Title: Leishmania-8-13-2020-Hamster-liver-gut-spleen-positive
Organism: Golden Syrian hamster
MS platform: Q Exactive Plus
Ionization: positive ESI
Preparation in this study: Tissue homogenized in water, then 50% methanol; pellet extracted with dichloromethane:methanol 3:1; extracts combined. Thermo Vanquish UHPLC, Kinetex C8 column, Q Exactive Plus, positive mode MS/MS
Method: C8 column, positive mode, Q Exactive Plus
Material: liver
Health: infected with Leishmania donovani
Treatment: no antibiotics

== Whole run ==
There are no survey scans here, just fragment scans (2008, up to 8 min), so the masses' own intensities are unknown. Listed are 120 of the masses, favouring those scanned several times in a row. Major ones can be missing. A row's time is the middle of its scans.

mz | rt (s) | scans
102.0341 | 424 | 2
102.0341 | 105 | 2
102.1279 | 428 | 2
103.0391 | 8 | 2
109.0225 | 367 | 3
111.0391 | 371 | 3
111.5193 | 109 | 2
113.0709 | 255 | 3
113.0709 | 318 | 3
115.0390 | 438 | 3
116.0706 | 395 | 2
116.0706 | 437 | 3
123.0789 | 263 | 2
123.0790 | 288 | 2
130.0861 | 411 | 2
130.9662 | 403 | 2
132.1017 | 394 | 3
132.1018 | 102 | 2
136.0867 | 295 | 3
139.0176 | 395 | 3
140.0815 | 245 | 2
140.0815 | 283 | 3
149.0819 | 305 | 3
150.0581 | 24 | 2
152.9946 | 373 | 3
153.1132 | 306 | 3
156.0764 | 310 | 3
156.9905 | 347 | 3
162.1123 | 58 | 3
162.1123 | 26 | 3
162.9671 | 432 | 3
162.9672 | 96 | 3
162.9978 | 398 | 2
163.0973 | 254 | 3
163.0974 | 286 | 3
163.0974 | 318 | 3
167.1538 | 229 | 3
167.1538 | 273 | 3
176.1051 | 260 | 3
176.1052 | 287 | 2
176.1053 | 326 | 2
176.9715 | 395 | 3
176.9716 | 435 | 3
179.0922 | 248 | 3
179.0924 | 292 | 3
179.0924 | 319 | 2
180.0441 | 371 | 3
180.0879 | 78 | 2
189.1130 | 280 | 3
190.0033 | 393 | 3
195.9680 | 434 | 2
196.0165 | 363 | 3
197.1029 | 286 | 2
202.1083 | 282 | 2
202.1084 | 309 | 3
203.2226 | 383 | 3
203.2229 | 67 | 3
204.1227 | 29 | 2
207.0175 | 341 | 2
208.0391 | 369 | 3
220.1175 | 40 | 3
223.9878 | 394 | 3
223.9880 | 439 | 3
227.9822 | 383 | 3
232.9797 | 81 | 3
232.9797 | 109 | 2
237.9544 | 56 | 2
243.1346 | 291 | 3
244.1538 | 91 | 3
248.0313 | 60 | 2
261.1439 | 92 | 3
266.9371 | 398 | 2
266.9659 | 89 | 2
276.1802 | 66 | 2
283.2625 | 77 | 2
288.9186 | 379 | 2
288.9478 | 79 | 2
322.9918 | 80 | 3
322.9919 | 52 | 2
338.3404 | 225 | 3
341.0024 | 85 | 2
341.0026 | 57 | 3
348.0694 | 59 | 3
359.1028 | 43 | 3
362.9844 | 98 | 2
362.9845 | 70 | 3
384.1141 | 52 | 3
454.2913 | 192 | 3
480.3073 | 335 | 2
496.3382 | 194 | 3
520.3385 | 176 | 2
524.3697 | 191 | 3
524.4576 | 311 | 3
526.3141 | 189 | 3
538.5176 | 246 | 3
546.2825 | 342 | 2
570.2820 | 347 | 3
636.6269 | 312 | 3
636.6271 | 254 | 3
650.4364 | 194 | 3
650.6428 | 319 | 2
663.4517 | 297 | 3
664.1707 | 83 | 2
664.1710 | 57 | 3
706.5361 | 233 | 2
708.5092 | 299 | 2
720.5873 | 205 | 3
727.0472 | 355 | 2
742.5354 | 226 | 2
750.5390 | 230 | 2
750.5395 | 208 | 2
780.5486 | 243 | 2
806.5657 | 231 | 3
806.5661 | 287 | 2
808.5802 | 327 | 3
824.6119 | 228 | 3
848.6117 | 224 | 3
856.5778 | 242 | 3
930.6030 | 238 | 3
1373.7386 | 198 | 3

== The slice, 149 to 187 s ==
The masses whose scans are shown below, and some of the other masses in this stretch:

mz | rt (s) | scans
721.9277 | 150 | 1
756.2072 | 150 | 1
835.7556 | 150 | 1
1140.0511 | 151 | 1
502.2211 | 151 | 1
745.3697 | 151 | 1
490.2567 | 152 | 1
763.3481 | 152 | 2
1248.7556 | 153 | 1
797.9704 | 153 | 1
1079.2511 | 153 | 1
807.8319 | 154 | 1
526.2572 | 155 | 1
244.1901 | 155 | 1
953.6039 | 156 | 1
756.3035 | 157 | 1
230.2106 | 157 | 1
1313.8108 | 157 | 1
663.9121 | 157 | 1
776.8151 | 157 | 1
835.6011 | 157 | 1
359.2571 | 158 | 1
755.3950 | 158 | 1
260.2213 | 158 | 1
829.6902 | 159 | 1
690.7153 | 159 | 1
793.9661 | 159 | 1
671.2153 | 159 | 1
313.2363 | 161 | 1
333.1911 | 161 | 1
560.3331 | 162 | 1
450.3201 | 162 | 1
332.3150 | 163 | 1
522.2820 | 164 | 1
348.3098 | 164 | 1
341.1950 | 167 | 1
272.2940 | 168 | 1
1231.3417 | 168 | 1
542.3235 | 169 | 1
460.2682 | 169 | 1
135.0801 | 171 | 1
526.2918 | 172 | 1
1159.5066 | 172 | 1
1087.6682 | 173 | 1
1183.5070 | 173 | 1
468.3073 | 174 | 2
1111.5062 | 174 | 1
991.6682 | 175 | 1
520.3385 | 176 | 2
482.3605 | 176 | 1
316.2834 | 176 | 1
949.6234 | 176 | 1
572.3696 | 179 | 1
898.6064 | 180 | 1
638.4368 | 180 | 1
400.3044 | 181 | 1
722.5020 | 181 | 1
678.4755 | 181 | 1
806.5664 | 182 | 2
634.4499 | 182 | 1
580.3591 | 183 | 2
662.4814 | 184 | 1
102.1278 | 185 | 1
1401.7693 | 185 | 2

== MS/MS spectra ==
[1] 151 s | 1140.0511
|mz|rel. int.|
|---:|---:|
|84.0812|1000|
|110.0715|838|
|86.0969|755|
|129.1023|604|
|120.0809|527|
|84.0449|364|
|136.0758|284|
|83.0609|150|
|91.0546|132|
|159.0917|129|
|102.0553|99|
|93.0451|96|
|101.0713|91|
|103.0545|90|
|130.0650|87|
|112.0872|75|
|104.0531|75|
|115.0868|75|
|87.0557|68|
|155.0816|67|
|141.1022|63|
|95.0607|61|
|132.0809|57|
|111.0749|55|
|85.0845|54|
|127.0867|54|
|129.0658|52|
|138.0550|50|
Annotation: Fragments with one fitting formula: 159.0917 C10H11N2+, 132.0809 C9H10N+, 130.0650 C9H8N+, 129.0658 C5H9N2O2+, 120.0809 C8H10N+, 115.0868 C5H11N2O+, 112.0872 C5H10N3+, 110.0715 C5H8N3+, 103.0545 C8H7+, 102.0553 C4H8NO2+, 101.0713 C4H9N2O+, 95.0607 C5H7N2+, 93.0451 C5H5N2+, 91.0546 C7H7+, 87.0557 C3H7N2O+, 86.0969 C5H12N+, 84.0812 C5H10N+, 84.0449 C4H6NO+, 83.0609 C4H7N2+. Commonly read as 120.0809 (phenylalanine immonium), 110.0715 (histidine immonium), 86.0969 (leucine or isoleucine immonium), though other structures fit.

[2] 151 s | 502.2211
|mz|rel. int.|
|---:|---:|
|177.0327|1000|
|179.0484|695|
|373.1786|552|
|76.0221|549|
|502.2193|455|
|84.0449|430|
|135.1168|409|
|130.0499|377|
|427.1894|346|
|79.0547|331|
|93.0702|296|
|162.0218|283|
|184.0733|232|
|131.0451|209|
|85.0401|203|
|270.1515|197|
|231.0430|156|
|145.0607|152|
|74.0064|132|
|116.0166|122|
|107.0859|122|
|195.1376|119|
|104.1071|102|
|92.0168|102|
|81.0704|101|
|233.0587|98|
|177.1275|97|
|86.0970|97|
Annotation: Ion C22H36N3O8S+, likely [M+H]+ of C22H35N3O8S; structure open. Confidence 0.89. Likely class: Carboxylic acids and derivatives.
Ranked candidates for C22H35N3O8S [M+H]+: CCCCCC=CCC1OC(=O)CC1SCC(NC(=O)CCC(N)C(=O)O)C(=O)NCC(=O)O (in silico), p=0.06 | CCCCCC=CC=CC(CC(=O)O)SCC(NC(=O)CCC(N)C(=O)O)C(=O)NCC(=O)O (in silico), p=0.05 | not listed, p=0.89
Assigned peaks: 502.2193 precursor | 427.1894 C20H31N2O6S+ (C2H5NO2 lost) | 373.1786 C17H29N2O5S+ (C5H7NO3 lost) | 270.1515 C14H24NO2S+ | 195.1376 C12H19O2+ | 179.0484 C5H11N2O3S+ | 177.1275 C12H17O+ | 177.0327 C5H9N2O3S+ | 162.0218 C5H8NO3S+ | 145.0607 C5H9N2O3+ | 135.1168 C10H15+ | 131.0451 C4H7N2O3+ | 130.0499 C5H8NO3+ | 116.0166 C4H6NOS+ | 107.0859 C8H11+ | 104.1071 C5H14NO+ | 93.0702 C7H9+ | 92.0168 C2H6NOS+ | 86.0970 C5H12N+ | 85.0401 C3H5N2O+ | 84.0449 C4H6NO+ | 81.0704 C6H9+ | 79.0547 C6H7+ | 76.0221 C2H6NS+ | 74.0064 C2H4NS+

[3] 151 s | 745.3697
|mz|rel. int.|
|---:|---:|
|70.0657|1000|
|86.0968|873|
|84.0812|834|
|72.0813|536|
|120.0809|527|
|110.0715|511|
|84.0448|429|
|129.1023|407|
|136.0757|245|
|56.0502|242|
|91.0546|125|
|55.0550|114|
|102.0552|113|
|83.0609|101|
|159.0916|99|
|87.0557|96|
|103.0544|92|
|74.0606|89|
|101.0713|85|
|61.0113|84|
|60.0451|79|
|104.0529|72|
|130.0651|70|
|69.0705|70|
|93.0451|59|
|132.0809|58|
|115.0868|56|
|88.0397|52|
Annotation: Fragments with one fitting formula: 159.0916 C10H11N2+, 132.0809 C9H10N+, 130.0651 C9H8N+, 120.0809 C8H10N+, 115.0868 C5H11N2O+, 110.0715 C5H8N3+, 103.0544 C8H7+, 102.0552 C4H8NO2+, 101.0713 C4H9N2O+, 93.0451 C5H5N2+, 91.0546 C7H7+, 88.0397 C3H6NO2+, 87.0557 C3H7N2O+, 86.0968 C5H12N+, 84.0812 C5H10N+, 84.0448 C4H6NO+, 83.0609 C4H7N2+, 74.0606 C3H8NO+, 72.0813 C4H10N+, 70.0657 C4H8N+, 69.0705 C5H9+, 60.0451 C2H6NO+, 56.0502 C3H6N+, 55.0550 C4H7+. Commonly read as 120.0809 (phenylalanine immonium), 110.0715 (histidine immonium), 86.0968 (leucine or isoleucine immonium), though other structures fit. Candidate ion formulas, none certain: C30H57N4O17+, score 0.16.

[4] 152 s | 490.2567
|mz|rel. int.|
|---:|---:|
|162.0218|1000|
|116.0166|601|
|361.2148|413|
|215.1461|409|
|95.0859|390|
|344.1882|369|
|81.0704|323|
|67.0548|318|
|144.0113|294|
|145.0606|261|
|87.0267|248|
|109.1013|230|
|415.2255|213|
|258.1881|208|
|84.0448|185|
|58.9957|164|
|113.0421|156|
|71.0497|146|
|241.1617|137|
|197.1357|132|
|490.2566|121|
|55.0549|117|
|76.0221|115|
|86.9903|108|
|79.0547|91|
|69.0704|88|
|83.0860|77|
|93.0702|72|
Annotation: Neutral losses: C2H5NO2 to 415.2255, C5H7NO3 to 361.2148. Fragments with one fitting formula: 145.0606 C5H9N2O3+, 109.1013 C8H13+, 95.0859 C7H11+, 93.0702 C7H9+, 84.0448 C4H6NO+, 83.0860 C6H11+, 81.0704 C6H9+, 79.0547 C6H7+, 71.0497 C4H7O+, 69.0704 C5H9+, 67.0548 C5H7+, 55.0549 C4H7+. Commonly read as 84.0448 (glutamate or glutamine fragment), though other structures fit. Candidate ion formulas, none certain: C22H40N3O7S+, score 0.19.

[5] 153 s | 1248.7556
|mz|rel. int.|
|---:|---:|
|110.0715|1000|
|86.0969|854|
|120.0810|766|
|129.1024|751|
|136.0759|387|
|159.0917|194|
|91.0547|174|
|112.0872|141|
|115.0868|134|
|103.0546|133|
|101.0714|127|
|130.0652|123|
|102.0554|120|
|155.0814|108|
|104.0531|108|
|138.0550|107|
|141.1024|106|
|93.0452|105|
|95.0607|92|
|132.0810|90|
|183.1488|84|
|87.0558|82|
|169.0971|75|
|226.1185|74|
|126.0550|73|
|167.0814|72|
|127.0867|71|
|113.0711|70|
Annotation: Fragments with one fitting formula: 159.0917 C10H11N2+, 136.0759 C8H10NO+, 132.0810 C9H10N+, 130.0652 C9H8N+, 120.0810 C8H10N+, 115.0868 C5H11N2O+, 113.0711 C5H9N2O+, 112.0872 C5H10N3+, 110.0715 C5H8N3+, 103.0546 C8H7+, 102.0554 C4H8NO2+, 101.0714 C4H9N2O+, 95.0607 C5H7N2+, 93.0452 C5H5N2+, 91.0547 C7H7+, 87.0558 C3H7N2O+, 86.0969 C5H12N+. Commonly read as 159.0917 (tryptophan immonium), 136.0759 (tyrosine immonium), 120.0810 (phenylalanine immonium), though other structures fit.

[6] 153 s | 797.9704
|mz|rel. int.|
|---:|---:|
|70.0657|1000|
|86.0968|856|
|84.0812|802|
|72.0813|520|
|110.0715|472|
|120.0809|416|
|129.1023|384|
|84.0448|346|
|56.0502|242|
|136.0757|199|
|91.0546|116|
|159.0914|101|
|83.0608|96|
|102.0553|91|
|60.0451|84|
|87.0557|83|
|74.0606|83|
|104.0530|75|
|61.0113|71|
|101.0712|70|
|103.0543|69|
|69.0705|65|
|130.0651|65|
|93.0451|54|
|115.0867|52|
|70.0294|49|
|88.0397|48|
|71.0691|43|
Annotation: Fragments with one fitting formula: 159.0914 C10H11N2+, 130.0651 C9H8N+, 120.0809 C8H10N+, 115.0867 C5H11N2O+, 110.0715 C5H8N3+, 103.0543 C8H7+, 102.0553 C4H8NO2+, 101.0712 C4H9N2O+, 93.0451 C5H5N2+, 91.0546 C7H7+, 87.0557 C3H7N2O+, 86.0968 C5H12N+, 84.0812 C5H10N+, 84.0448 C4H6NO+, 83.0608 C4H7N2+, 74.0606 C3H8NO+, 72.0813 C4H10N+, 70.0657 C4H8N+, 69.0705 C5H9+, 60.0451 C2H6NO+, 56.0502 C3H6N+. Commonly read as 120.0809 (phenylalanine immonium), 110.0715 (histidine immonium), 86.0968 (leucine or isoleucine immonium), though other structures fit.

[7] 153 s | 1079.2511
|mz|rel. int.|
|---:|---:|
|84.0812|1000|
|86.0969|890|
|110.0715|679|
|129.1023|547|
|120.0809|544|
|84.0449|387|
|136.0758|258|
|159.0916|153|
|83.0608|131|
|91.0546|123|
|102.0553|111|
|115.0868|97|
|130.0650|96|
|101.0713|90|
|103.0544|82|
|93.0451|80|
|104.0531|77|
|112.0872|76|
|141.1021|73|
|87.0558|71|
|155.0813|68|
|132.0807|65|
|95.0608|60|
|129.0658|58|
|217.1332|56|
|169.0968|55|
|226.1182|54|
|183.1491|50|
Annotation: Fragments with one fitting formula: 159.0916 C10H11N2+, 132.0807 C9H10N+, 130.0650 C9H8N+, 129.0658 C5H9N2O2+, 120.0809 C8H10N+, 115.0868 C5H11N2O+, 112.0872 C5H10N3+, 110.0715 C5H8N3+, 103.0544 C8H7+, 102.0553 C4H8NO2+, 101.0713 C4H9N2O+, 95.0608 C5H7N2+, 93.0451 C5H5N2+, 91.0546 C7H7+, 87.0558 C3H7N2O+, 86.0969 C5H12N+, 84.0812 C5H10N+, 84.0449 C4H6NO+, 83.0608 C4H7N2+. Commonly read as 159.0916 (tryptophan immonium), 120.0809 (phenylalanine immonium), 110.0715 (histidine immonium), though other structures fit.

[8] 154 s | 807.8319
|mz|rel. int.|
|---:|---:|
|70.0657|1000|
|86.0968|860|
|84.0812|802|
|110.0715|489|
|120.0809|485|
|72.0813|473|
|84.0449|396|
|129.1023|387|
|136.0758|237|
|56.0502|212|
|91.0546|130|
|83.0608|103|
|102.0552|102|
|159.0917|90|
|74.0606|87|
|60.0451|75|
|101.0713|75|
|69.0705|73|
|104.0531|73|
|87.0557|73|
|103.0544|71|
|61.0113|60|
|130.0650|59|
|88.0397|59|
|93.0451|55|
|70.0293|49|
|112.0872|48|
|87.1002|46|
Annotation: Fragments with one fitting formula: 159.0917 C10H11N2+, 130.0650 C9H8N+, 120.0809 C8H10N+, 110.0715 C5H8N3+, 103.0544 C8H7+, 102.0552 C4H8NO2+, 101.0713 C4H9N2O+, 93.0451 C5H5N2+, 91.0546 C7H7+, 88.0397 C3H6NO2+, 87.0557 C3H7N2O+, 86.0968 C5H12N+, 84.0812 C5H10N+, 84.0449 C4H6NO+, 83.0608 C4H7N2+, 74.0606 C3H8NO+, 72.0813 C4H10N+, 70.0657 C4H8N+, 69.0705 C5H9+, 60.0451 C2H6NO+, 56.0502 C3H6N+. Commonly read as 120.0809 (phenylalanine immonium), 110.0715 (histidine immonium), 84.0812 (lysine or pipecolate immonium), though other structures fit.

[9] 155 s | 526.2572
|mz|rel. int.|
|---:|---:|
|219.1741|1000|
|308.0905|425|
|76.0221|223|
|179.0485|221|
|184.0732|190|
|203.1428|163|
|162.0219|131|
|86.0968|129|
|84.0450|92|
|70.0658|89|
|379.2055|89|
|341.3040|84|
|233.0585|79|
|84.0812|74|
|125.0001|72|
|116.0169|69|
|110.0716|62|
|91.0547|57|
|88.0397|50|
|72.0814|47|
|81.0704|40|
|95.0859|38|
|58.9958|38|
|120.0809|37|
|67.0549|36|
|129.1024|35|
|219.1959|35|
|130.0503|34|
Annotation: Fragments with one fitting formula: 110.0716 C5H8N3+, 91.0547 C7H7+, 88.0397 C3H6NO2+, 86.0968 C5H12N+, 84.0812 C5H10N+, 84.0450 C4H6NO+, 70.0658 C4H8N+. Candidate ion formulas, none certain: C25H40N3O7S+, score 0.09.

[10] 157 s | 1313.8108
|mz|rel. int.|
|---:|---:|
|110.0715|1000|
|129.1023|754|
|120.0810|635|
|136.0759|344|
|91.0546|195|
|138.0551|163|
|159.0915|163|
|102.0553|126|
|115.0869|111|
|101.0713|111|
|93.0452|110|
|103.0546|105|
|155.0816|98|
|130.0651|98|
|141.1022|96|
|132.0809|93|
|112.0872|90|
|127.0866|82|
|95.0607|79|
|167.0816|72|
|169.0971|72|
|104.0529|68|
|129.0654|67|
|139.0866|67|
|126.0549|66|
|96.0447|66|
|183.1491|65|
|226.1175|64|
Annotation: Fragments with one fitting formula: 159.0915 C10H11N2+, 136.0759 C8H10NO+, 132.0809 C9H10N+, 130.0651 C9H8N+, 129.0654 C5H9N2O2+, 120.0810 C8H10N+, 115.0869 C5H11N2O+, 112.0872 C5H10N3+, 110.0715 C5H8N3+, 103.0546 C8H7+, 102.0553 C4H8NO2+, 101.0713 C4H9N2O+, 96.0447 C5H6NO+, 95.0607 C5H7N2+, 93.0452 C5H5N2+, 91.0546 C7H7+. Commonly read as 159.0915 (tryptophan immonium), 136.0759 (tyrosine immonium), 120.0810 (phenylalanine immonium), though other structures fit.

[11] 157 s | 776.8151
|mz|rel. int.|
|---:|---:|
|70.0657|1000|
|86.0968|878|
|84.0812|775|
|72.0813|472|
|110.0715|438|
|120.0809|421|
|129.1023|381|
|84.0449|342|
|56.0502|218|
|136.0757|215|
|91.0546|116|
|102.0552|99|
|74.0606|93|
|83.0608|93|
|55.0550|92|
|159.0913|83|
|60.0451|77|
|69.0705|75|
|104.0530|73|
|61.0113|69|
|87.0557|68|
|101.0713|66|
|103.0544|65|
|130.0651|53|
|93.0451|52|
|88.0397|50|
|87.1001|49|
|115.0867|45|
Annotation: Fragments with one fitting formula: 159.0913 C10H11N2+, 130.0651 C9H8N+, 120.0809 C8H10N+, 110.0715 C5H8N3+, 103.0544 C8H7+, 102.0552 C4H8NO2+, 101.0713 C4H9N2O+, 93.0451 C5H5N2+, 91.0546 C7H7+, 88.0397 C3H6NO2+, 87.0557 C3H7N2O+, 86.0968 C5H12N+, 84.0812 C5H10N+, 84.0449 C4H6NO+, 83.0608 C4H7N2+, 74.0606 C3H8NO+, 72.0813 C4H10N+, 70.0657 C4H8N+, 69.0705 C5H9+, 60.0451 C2H6NO+, 56.0502 C3H6N+, 55.0550 C4H7+. Commonly read as 120.0809 (phenylalanine immonium), 110.0715 (histidine immonium), 86.0968 (leucine or isoleucine immonium), though other structures fit.

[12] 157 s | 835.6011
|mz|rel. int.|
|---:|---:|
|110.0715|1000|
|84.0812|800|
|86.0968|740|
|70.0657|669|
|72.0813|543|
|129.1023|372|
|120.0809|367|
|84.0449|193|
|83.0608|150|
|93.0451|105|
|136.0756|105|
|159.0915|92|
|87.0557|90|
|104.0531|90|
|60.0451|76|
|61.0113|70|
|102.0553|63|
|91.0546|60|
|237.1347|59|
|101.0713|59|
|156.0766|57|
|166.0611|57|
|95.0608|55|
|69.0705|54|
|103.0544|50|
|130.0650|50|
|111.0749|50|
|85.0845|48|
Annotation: Fragments with one fitting formula: 159.0915 C10H11N2+, 156.0766 C6H10N3O2+, 120.0809 C8H10N+, 110.0715 C5H8N3+, 103.0544 C8H7+, 102.0553 C4H8NO2+, 101.0713 C4H9N2O+, 95.0608 C5H7N2+, 93.0451 C5H5N2+, 91.0546 C7H7+, 87.0557 C3H7N2O+, 86.0968 C5H12N+, 84.0812 C5H10N+, 84.0449 C4H6NO+, 83.0608 C4H7N2+, 72.0813 C4H10N+, 70.0657 C4H8N+, 69.0705 C5H9+, 60.0451 C2H6NO+. Commonly read as 120.0809 (phenylalanine immonium), 110.0715 (histidine immonium), 86.0968 (leucine or isoleucine immonium), though other structures fit.

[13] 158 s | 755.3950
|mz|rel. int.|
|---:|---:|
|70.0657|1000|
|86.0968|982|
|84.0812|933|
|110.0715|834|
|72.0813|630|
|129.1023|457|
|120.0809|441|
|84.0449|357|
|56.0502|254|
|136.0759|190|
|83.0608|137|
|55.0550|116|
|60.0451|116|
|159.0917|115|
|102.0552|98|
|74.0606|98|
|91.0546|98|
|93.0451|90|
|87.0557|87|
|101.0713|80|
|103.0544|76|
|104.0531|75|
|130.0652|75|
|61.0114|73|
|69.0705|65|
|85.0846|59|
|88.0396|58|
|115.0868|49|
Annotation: Fragments with one fitting formula: 159.0917 C10H11N2+, 130.0652 C9H8N+, 120.0809 C8H10N+, 110.0715 C5H8N3+, 103.0544 C8H7+, 102.0552 C4H8NO2+, 101.0713 C4H9N2O+, 93.0451 C5H5N2+, 91.0546 C7H7+, 88.0396 C3H6NO2+, 87.0557 C3H7N2O+, 86.0968 C5H12N+, 84.0812 C5H10N+, 84.0449 C4H6NO+, 83.0608 C4H7N2+, 74.0606 C3H8NO+, 72.0813 C4H10N+, 70.0657 C4H8N+, 69.0705 C5H9+, 60.0451 C2H6NO+, 56.0502 C3H6N+, 55.0550 C4H7+. Commonly read as 120.0809 (phenylalanine immonium), 110.0715 (histidine immonium), 86.0968 (leucine or isoleucine immonium), though other structures fit.

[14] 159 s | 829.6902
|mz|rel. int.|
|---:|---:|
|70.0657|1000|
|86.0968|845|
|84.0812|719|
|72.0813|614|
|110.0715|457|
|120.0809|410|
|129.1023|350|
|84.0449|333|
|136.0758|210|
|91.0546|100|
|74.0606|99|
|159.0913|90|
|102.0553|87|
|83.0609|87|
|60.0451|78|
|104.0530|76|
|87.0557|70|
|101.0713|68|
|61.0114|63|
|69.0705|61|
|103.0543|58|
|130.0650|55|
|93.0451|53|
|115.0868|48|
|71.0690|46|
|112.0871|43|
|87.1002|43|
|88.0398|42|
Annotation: Fragments with one fitting formula: 159.0913 C10H11N2+, 130.0650 C9H8N+, 120.0809 C8H10N+, 110.0715 C5H8N3+, 103.0543 C8H7+, 102.0553 C4H8NO2+, 101.0713 C4H9N2O+, 93.0451 C5H5N2+, 91.0546 C7H7+, 87.0557 C3H7N2O+, 86.0968 C5H12N+, 84.0812 C5H10N+, 84.0449 C4H6NO+, 83.0609 C4H7N2+, 74.0606 C3H8NO+, 72.0813 C4H10N+, 70.0657 C4H8N+, 69.0705 C5H9+, 60.0451 C2H6NO+. Commonly read as 120.0809 (phenylalanine immonium), 110.0715 (histidine immonium), 86.0968 (leucine or isoleucine immonium), though other structures fit.

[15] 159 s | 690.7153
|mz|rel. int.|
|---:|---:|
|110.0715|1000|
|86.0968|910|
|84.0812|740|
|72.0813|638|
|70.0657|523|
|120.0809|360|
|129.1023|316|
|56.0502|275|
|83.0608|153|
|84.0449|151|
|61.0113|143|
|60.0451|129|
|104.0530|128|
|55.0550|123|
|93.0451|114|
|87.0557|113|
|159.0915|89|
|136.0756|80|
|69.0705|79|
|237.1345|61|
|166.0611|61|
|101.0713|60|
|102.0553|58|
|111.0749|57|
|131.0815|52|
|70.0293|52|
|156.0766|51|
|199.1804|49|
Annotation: Fragments with one fitting formula: 159.0915 C10H11N2+, 156.0766 C6H10N3O2+, 131.0815 C5H11N2O2+, 120.0809 C8H10N+, 110.0715 C5H8N3+, 102.0553 C4H8NO2+, 101.0713 C4H9N2O+, 93.0451 C5H5N2+, 87.0557 C3H7N2O+, 86.0968 C5H12N+, 84.0812 C5H10N+, 84.0449 C4H6NO+, 83.0608 C4H7N2+, 72.0813 C4H10N+, 70.0657 C4H8N+, 70.0293 C3H4NO+, 69.0705 C5H9+, 60.0451 C2H6NO+, 56.0502 C3H6N+, 55.0550 C4H7+. Commonly read as 120.0809 (phenylalanine immonium), 110.0715 (histidine immonium), 86.0968 (leucine or isoleucine immonium), though other structures fit.

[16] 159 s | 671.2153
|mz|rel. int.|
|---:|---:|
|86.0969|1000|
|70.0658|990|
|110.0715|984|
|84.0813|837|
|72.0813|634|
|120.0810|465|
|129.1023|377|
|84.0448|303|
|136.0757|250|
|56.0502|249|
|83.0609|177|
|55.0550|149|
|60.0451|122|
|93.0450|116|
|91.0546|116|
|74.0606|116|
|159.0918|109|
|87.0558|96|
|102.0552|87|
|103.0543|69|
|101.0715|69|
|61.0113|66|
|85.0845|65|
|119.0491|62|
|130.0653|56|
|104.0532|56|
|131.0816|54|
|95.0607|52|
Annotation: Fragments with one fitting formula: 159.0918 C10H11N2+, 131.0816 C5H11N2O2+, 130.0653 C9H8N+, 120.0810 C8H10N+, 110.0715 C5H8N3+, 103.0543 C8H7+, 102.0552 C4H8NO2+, 101.0715 C4H9N2O+, 95.0607 C5H7N2+, 93.0450 C5H5N2+, 91.0546 C7H7+, 87.0558 C3H7N2O+, 86.0969 C5H12N+, 84.0813 C5H10N+, 84.0448 C4H6NO+, 83.0609 C4H7N2+, 74.0606 C3H8NO+, 72.0813 C4H10N+, 70.0658 C4H8N+, 60.0451 C2H6NO+, 56.0502 C3H6N+, 55.0550 C4H7+. Commonly read as 120.0810 (phenylalanine immonium), 110.0715 (histidine immonium), 86.0969 (leucine or isoleucine immonium), though other structures fit. Candidate ion formulas, none certain: C24H40N4O16P+, score 0.31.

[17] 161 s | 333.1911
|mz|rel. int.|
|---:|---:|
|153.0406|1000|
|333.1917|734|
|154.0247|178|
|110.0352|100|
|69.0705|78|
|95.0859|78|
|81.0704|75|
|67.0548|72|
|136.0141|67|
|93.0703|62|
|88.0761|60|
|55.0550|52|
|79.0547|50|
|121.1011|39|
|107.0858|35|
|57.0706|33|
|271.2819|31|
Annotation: Fragments with one fitting formula: 110.0352 C4H4N3O+, 95.0859 C7H11+, 93.0703 C7H9+, 88.0761 C4H10NO+, 81.0704 C6H9+, 69.0705 C5H9+, 67.0548 C5H7+, 55.0550 C4H7+. Candidate ion formulas, none certain: C17H25N4O3+, score 0.45.

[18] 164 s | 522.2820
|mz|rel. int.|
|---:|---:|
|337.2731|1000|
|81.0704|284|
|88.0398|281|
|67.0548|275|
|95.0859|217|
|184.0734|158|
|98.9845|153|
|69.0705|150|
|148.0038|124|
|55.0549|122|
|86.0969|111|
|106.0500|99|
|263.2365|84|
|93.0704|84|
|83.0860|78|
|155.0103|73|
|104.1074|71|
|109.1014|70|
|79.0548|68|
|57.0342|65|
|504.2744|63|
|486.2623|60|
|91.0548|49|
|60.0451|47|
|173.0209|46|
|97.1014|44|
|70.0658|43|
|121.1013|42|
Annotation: Probably LPS 18:2, C24H44NO9P, as [M+H]+. Confidence 0.82.
Assigned peaks: 504.2744 C24H43NO8P+ (H2O lost) | 486.2623 C24H41NO7P+ (2 H2O lost) | 337.2731 C21H37O3+ (C3H8NO6P lost) | 263.2365 C18H31O+ | 184.0734 C5H15NO4P+ | 173.0209 C3H10O6P+ | 155.0103 C3H8O5P+ | 121.1013 C9H13+ | 109.1014 C8H13+ | 106.0500 C3H8NO3+ | 104.1074 C5H14NO+ | 98.9845 H4O4P+ | 97.1014 C7H13+ | 95.0859 C7H11+ | 93.0704 C7H9+ | 91.0548 C7H7+ | 88.0398 C3H6NO2+ | 86.0969 C5H12N+ | 83.0860 C6H11+ | 81.0704 C6H9+ | 79.0548 C6H7+ | 70.0658 C4H8N+ | 69.0705 C5H9+ | 67.0548 C5H7+ | 60.0451 C2H6NO+ | 57.0342 C3H5O+ | 55.0549 C4H7+

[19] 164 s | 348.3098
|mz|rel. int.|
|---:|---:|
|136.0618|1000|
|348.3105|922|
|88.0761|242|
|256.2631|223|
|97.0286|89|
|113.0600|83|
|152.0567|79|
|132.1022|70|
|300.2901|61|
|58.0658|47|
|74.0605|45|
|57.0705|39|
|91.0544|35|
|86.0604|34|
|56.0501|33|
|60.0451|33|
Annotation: Ion formula probably C19H42NO4+. This scan alone may not settle the call.

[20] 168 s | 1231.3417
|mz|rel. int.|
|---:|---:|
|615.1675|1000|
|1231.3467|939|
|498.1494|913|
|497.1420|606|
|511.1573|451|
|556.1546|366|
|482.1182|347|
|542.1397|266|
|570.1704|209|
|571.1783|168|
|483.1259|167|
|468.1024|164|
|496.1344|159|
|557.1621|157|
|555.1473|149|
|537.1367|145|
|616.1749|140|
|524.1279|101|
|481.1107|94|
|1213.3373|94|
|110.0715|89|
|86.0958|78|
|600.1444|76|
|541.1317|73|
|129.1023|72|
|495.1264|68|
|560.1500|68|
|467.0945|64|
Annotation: Fragments with one fitting formula: 110.0715 C5H8N3+, 86.0958 C5H12N+.

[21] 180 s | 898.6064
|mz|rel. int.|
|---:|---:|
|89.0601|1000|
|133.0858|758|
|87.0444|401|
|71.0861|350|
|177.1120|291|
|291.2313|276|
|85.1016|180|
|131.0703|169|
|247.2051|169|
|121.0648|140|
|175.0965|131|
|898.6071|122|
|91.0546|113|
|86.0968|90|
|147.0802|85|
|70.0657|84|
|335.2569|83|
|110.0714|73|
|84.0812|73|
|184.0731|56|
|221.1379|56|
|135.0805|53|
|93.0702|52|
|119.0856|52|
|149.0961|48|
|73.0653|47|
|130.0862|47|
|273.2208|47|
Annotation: Tentatively CCCCCCCCCc1ccc(OCCOCCOCCOCCOCCOCCOCCOCCOCCOCCOCCOCCOCCOCCOCCO)cc1 or a related isomer (C45H84O16, [M+NH4]+). Confidence 0.52.
Ranked candidates for C45H84O16 [M+NH4]+: CCCCCCCCCc1ccc(OCCOCCOCCOCCOCCOCCOCCOCCOCCOCCOCCOCCOCCOCCOCCO)cc1, p=0.39 | CCC(C)CCC(CC)c1ccc(OCCOCCOCCOCCOCCOCCOCCOCCOCCOCCOCCOCCOCCOCCOCCO)cc1, p=0.04 | not listed, p=0.57
Assigned peaks: 898.6071 precursor | 291.2313 C19H31O2+ | 273.2208 C19H29O+ | 247.2051 C17H27O+ | 221.1379 C10H21O5+ | 177.1120 C8H17O4+ | 175.0965 C8H15O4+ | 149.0961 C10H13O+ | 147.0802 C10H11O+ | 135.0805 C9H11O+ | 133.0858 C6H13O3+ | 131.0703 C6H11O3+ | 121.0648 C8H9O+ | 119.0856 C9H11+ | 93.0702 C7H9+ | 91.0546 C7H7+ | 89.0601 C4H9O2+ | 87.0444 C4H7O2+ | 85.1016 C6H13+ | 73.0653 C4H9O+ | 71.0861 C5H11+

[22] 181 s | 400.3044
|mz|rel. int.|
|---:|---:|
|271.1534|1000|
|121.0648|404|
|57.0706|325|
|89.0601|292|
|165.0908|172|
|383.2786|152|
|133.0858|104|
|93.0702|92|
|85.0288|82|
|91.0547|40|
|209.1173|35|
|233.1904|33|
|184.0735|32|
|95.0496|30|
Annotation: Likely Triton X-45(n=4), CC(C)(C)CC(C)(C)c1ccc(OCCOCCOCCOCCO)cc1 (C22H38O5, [M+NH4]+). Confidence 0.79. Likely class: Benzene and substituted derivatives.
Ranked candidates for C22H38O5 [M+NH4]+: Triton X-45(n=4), CC(C)(C)CC(C)(C)c1ccc(OCCOCCOCCOCCO)cc1, p=0.79 | not listed, p=0.21
Assigned peaks: 383.2786 C22H39O5+ (NH3 lost) | 271.1534 C14H23O5+ from *c1ccc(OCCOCCOCCOCCO)cc1 | 165.0908 C10H13O2+ | 121.0648 C8H9O+ | 93.0702 C7H9+ | 91.0547 C7H7+ | 85.0288 C4H5O2+ | 57.0706 C4H9+ from *C(C)(C)C

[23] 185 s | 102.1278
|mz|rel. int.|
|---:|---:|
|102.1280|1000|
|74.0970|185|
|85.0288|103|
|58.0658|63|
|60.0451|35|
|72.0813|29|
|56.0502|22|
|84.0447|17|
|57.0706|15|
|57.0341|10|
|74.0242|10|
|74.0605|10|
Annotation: Tentatively Triethylamine, CCN(CC)CC (C6H15N, [M+H]+). Confidence 0.70.
Ranked candidates for C6H15N [M+H]+: Triethylamine, CCN(CC)CC, p=0.70 | hexylamine, CCCCCCN, p=0.05 | not listed, p=0.25
Assigned peaks: 102.1280 precursor | 74.0970 C4H12N+ (C2H4 lost) | 72.0813 C4H10N+ (C2H6 lost) | 58.0658 C3H8N+ (C3H8 lost) | 57.0706 C4H9+ (C2H7N lost)

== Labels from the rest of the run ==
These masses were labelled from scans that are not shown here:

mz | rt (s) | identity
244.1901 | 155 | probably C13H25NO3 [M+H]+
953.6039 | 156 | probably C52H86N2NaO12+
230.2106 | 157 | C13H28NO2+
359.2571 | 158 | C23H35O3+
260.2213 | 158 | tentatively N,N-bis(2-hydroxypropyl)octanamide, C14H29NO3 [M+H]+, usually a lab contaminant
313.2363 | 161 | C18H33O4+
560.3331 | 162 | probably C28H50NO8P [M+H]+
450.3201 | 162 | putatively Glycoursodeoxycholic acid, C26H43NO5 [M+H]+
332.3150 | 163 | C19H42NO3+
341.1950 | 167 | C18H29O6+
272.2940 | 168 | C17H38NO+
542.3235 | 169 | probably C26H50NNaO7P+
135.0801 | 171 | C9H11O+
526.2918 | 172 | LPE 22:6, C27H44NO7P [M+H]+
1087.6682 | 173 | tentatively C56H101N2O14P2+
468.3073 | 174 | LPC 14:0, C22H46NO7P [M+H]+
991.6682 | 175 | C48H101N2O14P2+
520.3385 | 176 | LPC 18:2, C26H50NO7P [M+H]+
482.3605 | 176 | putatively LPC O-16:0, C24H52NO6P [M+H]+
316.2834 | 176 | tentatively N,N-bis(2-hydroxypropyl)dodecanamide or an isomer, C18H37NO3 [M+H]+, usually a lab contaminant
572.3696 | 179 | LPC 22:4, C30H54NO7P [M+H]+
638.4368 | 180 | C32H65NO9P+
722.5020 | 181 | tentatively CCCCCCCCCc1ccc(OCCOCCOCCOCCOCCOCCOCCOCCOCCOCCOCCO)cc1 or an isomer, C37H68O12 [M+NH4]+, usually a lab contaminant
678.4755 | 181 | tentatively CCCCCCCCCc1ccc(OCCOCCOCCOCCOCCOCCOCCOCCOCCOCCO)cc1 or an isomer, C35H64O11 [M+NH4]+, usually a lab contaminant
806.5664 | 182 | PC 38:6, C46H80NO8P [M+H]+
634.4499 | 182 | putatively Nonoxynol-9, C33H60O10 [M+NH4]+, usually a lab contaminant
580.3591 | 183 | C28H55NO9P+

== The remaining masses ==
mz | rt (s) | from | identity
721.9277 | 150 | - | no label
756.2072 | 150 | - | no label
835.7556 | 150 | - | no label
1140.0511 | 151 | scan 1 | no label
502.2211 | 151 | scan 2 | probably C22H35N3O8S [M+H]+
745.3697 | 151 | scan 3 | no label
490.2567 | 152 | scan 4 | no label
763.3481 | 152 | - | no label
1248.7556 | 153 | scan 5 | no label
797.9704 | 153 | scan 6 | no label
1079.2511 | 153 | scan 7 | no label
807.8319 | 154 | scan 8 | no label
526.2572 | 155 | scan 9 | no label
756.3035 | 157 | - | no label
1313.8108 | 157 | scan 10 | no label
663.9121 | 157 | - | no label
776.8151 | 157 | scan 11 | no label
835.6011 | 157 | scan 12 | no label
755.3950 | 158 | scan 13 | no label
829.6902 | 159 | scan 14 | no label
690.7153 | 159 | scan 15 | no label
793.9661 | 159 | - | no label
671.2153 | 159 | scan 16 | no label
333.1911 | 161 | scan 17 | no label
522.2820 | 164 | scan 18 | likely LPS 18:2, C24H44NO9P [M+H]+
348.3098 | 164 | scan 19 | tentatively C19H42NO4+
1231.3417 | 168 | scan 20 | no label
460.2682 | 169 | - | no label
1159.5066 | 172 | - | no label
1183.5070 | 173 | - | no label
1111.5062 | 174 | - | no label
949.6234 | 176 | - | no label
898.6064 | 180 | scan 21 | tentatively CCCCCCCCCc1ccc(OCCOCCOCCOCCOCCOCCOCCOCCOCCOCCOCCOCCOCCOCCOCCO)cc1 or an isomer, C45H84O16 [M+NH4]+, usually a lab contaminant
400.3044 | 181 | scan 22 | likely Triton X-45(n=4), C22H38O5 [M+NH4]+, usually a lab contaminant
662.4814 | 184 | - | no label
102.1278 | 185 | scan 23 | tentatively Triethylamine, C6H15N [M+H]+, usually a lab contaminant
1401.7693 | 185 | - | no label